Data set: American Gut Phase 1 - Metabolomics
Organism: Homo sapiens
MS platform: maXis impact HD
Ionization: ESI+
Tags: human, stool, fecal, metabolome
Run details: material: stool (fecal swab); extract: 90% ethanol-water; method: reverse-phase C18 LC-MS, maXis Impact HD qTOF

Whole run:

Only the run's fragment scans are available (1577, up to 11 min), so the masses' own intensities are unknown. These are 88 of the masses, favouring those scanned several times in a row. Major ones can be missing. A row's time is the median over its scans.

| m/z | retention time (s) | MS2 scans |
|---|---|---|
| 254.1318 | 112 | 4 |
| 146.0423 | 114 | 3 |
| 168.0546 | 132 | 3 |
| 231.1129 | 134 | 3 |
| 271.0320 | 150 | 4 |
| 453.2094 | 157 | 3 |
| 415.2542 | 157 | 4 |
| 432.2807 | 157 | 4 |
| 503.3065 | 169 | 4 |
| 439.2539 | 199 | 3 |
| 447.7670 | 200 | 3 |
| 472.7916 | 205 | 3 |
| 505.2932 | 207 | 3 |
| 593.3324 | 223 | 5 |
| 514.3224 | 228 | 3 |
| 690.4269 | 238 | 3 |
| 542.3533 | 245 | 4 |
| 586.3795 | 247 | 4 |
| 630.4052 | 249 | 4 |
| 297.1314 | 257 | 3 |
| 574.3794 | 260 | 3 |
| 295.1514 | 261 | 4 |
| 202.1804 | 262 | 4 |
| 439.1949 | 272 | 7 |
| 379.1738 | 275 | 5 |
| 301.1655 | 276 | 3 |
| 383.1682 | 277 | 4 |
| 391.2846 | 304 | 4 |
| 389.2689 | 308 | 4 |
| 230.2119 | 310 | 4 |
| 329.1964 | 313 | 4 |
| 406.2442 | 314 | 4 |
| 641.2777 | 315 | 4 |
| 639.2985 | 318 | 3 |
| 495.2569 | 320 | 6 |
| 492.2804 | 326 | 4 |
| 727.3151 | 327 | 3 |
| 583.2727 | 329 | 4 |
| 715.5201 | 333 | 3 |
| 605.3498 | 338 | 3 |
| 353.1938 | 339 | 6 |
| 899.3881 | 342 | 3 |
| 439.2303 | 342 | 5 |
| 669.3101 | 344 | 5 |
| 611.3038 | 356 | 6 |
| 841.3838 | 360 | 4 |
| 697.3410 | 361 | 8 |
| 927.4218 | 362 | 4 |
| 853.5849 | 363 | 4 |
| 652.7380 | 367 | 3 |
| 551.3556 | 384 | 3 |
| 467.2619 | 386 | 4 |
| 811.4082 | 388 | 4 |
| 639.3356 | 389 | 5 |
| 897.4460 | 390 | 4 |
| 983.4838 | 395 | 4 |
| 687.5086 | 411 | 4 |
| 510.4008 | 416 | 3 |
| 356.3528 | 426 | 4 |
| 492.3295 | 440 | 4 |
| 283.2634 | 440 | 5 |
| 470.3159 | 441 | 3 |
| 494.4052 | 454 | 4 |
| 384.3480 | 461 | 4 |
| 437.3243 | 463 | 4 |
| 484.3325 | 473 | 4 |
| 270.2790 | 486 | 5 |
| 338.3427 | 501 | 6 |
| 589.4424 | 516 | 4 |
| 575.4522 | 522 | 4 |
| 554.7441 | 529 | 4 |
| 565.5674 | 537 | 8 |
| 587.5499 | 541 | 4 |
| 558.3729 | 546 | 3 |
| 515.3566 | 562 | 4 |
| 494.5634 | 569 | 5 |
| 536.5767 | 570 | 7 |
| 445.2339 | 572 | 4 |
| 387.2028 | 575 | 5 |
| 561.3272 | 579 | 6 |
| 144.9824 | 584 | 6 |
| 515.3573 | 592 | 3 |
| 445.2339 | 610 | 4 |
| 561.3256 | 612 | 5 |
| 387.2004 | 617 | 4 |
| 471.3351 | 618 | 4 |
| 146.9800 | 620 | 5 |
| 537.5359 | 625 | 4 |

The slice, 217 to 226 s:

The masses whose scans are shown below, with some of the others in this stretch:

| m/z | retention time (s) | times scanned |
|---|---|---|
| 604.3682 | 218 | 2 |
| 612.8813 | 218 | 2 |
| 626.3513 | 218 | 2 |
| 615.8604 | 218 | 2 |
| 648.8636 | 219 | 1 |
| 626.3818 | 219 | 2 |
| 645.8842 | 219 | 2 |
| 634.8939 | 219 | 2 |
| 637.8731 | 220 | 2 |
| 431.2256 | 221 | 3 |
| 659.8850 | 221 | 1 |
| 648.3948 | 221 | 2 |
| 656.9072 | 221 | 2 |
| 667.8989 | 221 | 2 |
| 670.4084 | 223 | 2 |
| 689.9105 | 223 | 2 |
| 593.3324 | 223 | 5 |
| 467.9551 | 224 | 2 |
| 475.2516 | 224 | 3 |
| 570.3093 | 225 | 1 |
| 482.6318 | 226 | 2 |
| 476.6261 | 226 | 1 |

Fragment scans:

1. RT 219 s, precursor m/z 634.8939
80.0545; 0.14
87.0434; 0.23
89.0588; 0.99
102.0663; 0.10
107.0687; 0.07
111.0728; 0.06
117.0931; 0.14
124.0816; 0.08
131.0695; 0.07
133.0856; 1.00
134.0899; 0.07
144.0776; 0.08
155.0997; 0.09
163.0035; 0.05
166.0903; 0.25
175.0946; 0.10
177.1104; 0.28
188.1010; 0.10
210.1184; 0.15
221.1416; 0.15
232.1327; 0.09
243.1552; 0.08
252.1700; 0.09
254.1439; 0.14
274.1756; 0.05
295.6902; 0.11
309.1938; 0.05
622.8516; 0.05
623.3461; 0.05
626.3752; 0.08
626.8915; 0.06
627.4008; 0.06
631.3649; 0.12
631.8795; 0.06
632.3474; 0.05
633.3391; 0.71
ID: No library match. No formula scored well. Low-mass fragments fit 89.0588 C4H9O2+, 87.0434 C4H7O2+. Commonly read as 89.0588 (polyethylene glycol unit), though other structures fit.

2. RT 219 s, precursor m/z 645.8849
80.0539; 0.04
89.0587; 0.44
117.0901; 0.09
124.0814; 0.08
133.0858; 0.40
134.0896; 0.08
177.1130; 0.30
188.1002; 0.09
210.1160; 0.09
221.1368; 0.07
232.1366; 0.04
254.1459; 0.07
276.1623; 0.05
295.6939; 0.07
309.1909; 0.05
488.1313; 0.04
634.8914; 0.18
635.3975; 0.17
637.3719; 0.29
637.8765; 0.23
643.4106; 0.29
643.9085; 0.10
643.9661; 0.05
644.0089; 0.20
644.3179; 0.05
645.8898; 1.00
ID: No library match. No formula scored well. Low-mass fragments fit 89.0587 C4H9O2+. Commonly read as 89.0587 (polyethylene glycol unit), though other structures fit.

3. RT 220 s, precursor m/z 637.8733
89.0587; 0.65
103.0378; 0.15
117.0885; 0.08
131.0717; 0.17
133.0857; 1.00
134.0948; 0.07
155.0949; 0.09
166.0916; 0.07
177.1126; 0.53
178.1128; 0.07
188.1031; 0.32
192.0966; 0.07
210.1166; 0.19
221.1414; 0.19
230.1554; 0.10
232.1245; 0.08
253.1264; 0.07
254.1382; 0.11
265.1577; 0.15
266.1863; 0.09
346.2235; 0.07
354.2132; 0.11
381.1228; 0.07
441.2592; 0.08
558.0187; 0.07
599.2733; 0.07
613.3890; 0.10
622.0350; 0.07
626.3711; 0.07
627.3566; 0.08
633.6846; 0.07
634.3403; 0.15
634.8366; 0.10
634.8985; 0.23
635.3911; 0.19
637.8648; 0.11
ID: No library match. No formula scored well. Low-mass fragments fit 103.0378 C4H7O3+, 89.0587 C4H9O2+. Commonly read as 89.0587 (polyethylene glycol unit), though other structures fit.

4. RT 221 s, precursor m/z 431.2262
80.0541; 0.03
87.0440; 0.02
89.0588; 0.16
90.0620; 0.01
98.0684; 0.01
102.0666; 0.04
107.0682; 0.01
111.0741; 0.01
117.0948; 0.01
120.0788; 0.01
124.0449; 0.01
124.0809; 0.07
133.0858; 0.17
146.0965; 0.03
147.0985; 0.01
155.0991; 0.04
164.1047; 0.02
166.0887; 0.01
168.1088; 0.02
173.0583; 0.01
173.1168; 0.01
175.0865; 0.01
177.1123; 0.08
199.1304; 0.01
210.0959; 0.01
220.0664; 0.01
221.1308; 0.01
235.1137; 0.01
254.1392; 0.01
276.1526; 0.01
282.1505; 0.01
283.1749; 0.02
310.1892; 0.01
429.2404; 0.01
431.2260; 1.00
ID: Likely formula C19H36O9 ([M+Na]+, ion C19H36NaO9+). This ion alone may not settle the call.
Peaks:
- m/z 87.0440 C4H7O2+
- m/z 89.0588 C4H9O2+
- m/z 177.1123 C8H17O4+
- m/z 199.1304 C9H20NaO3+
- m/z 283.1749 C12H27O7+
- m/z 431.2260 C19H36NaO9+ precursor

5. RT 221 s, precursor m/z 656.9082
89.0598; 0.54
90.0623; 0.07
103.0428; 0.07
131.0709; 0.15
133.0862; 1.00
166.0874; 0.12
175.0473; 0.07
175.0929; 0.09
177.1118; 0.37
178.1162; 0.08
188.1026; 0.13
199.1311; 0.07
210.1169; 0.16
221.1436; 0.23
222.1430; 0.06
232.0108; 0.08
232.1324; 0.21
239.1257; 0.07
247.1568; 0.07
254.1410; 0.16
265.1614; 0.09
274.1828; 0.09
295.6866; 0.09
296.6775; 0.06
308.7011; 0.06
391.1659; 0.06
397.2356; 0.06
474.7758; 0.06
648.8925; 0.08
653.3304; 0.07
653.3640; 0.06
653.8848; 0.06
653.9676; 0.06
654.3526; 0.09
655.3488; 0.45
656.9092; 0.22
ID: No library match. No formula scored well. Low-mass fragments fit 131.0709 C6H11O3+, 89.0598 C4H9O2+. Commonly read as 89.0598 (polyethylene glycol unit), though other structures fit.

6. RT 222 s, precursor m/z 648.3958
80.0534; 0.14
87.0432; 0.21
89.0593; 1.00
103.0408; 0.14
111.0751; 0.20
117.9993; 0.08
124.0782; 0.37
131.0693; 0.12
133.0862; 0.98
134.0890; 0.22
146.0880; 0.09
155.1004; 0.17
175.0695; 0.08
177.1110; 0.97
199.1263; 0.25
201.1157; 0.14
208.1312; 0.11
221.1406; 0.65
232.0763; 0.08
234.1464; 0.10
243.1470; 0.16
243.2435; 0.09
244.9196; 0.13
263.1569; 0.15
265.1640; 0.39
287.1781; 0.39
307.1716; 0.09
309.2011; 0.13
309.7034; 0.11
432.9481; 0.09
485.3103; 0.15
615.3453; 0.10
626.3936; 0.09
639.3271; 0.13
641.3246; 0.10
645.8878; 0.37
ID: Best ion formula, uncertain: C32H58NO12+.
Peaks:
- m/z 87.0432 C4H7O2+
- m/z 89.0593 C4H9O2+
- m/z 103.0408 C7H5N+•
- m/z 131.0693 C6H11O3+
- m/z 177.1110 C8H17O4+
- m/z 201.1157 C13H15NO+•
- m/z 221.1406 C13H19NO2+•
- m/z 232.0763 C16H10NO+
- m/z 265.1640 C12H25O6+
- m/z 287.1781 C22H23+
- m/z 485.3103 C26H45O8+

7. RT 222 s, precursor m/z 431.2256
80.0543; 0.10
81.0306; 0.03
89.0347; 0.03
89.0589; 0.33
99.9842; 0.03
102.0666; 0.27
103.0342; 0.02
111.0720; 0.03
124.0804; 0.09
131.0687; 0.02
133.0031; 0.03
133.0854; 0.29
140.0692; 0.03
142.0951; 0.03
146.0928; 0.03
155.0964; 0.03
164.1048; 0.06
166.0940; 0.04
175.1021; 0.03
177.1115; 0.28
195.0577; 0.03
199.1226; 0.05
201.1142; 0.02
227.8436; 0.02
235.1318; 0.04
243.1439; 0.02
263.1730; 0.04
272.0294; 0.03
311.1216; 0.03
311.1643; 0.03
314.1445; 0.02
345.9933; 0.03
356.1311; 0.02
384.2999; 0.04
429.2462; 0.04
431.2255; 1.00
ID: Likely formula C19H36O9 ([M+Na]+, ion C19H36NaO9+). This ion alone may not settle the call.
Peaks:
- m/z 81.0306 C3H6NaO+
- m/z 89.0589 C4H9O2+
- m/z 177.1115 C8H17O4+
- m/z 235.1318 C14H19O3+
- m/z 431.2255 C19H36NaO9+ precursor

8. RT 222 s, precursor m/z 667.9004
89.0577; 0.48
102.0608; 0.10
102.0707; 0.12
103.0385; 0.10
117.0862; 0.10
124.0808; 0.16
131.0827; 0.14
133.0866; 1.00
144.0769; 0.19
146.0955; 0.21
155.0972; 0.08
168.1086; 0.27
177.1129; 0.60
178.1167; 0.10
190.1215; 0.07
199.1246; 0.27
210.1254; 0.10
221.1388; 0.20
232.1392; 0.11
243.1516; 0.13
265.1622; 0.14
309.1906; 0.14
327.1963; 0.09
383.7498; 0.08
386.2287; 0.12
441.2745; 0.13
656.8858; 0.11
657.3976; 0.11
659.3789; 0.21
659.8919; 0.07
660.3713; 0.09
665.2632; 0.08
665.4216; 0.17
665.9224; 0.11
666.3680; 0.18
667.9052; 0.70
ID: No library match. No formula scored well. Low-mass fragments fit 146.0955 C10H12N+, 103.0385 C4H7O3+.

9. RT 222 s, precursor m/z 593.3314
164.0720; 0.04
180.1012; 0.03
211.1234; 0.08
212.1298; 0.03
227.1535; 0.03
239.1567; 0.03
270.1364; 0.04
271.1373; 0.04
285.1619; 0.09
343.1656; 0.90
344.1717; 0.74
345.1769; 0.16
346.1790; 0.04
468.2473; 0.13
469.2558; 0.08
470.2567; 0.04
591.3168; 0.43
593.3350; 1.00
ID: Likely formula C33H44N4O6 ([M+H]+, ion C33H45N4O6+). Likely class: Tetrapyrroles and derivatives.
Chance of each structure for C33H44N4O6 [M+H]+:
- CCC1=C(C)C(=O)NC1CC1=NC(=Cc2[nH]c(CC3NC(=O)C(CC)C3C)c(C)c2CCC(=O)O)C(CCC(=O)O)=C1C (in silico): 12%
- CCC=C(C)C(Cc1[nH]c(C=C2N=C(CC3NC(=O)C(C)=C3CC)C(C)=C2CCC(=O)O)c(CCC(=O)O)c1C)NC=O: 4%
- not listed: 84%
Peaks:
- m/z 211.1234 C14H15N2+
- m/z 285.1619 C22H21+
- m/z 343.1656 C19H23N2O4+
- m/z 344.1717 C19H24N2O4+•
- m/z 468.2473 C26H34N3O5+
- m/z 469.2558 C28H37O6+
- m/z 593.3350 C33H45N4O6+ precursor

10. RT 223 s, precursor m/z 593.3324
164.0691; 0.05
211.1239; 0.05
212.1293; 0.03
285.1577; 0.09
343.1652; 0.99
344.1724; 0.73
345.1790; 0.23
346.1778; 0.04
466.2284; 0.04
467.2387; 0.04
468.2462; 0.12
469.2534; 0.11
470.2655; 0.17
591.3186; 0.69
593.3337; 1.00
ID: Likely formula C33H44N4O6 ([M+H]+, ion C33H45N4O6+).
Chance of each structure for C33H44N4O6 [M+H]+:
- CCC1=C(C)C(=O)NC1CC1=NC(=Cc2[nH]c(CC3NC(=O)C(CC)C3C)c(C)c2CCC(=O)O)C(CCC(=O)O)=C1C (in silico): 12%
- CCC=C(C)C(Cc1[nH]c(C=C2N=C(CC3NC(=O)C(C)=C3CC)C(C)=C2CCC(=O)O)c(CCC(=O)O)c1C)NC=O: 4%
- not listed: 84%
Peaks:
- m/z 211.1239 C14H15N2+
- m/z 285.1577 C17H21N2O2+
- m/z 343.1652 C19H23N2O4+
- m/z 344.1724 C19H24N2O4+•
- m/z 345.1790 C19H25N2O4+
- m/z 468.2462 C26H34N3O5+
- m/z 469.2534 C26H35N3O5+•
- m/z 593.3337 C33H45N4O6+ precursor

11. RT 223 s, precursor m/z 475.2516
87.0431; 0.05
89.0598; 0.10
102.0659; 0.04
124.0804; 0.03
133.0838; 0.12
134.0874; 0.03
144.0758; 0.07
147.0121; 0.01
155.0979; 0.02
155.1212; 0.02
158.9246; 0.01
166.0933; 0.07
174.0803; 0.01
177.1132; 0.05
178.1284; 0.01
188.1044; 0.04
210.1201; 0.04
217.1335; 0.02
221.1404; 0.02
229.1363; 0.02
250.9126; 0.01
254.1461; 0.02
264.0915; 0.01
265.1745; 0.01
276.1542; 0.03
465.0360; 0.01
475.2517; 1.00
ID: Best ion formula, uncertain: C21H40NaO10+. This ion alone may not settle the call.

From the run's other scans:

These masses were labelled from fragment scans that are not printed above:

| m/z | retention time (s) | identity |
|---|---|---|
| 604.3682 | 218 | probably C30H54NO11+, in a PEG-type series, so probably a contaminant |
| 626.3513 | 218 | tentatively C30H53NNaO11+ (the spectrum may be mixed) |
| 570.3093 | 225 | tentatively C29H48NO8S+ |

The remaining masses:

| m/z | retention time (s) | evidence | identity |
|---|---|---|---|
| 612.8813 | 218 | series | likely a PEG-type polymer or detergent, in a series with steps of C2H4O |
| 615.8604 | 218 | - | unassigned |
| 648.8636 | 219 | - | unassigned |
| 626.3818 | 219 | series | likely a PEG-type polymer or detergent, in a series with steps of C2H4O |
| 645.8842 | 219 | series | likely a PEG-type polymer or detergent, in a series with steps of C2H4O |
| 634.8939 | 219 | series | likely a PEG-type polymer or detergent, in a series with steps of C2H4O |
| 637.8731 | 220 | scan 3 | unassigned |
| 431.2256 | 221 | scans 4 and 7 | probably C19H36O9 [M+Na]+ |
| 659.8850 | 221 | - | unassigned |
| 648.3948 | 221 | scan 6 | tentatively C32H58NO12+, in a PEG-type series, so probably a contaminant |
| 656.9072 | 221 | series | likely a PEG-type polymer or detergent, in a series with steps of C2H4O |
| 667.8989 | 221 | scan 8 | unassigned |
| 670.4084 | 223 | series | likely a PEG-type polymer or detergent, in a series with steps of C2H4O |
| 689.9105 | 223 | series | likely a PEG-type polymer or detergent, in a series with steps of C2H4O |
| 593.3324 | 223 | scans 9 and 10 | probably C33H44N4O6 [M+H]+ |
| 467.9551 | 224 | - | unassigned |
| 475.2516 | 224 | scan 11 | tentatively C21H40NaO10+ |
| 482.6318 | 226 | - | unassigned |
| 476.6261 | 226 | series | likely a PEG-type polymer or detergent, in a series with steps of C2H4O |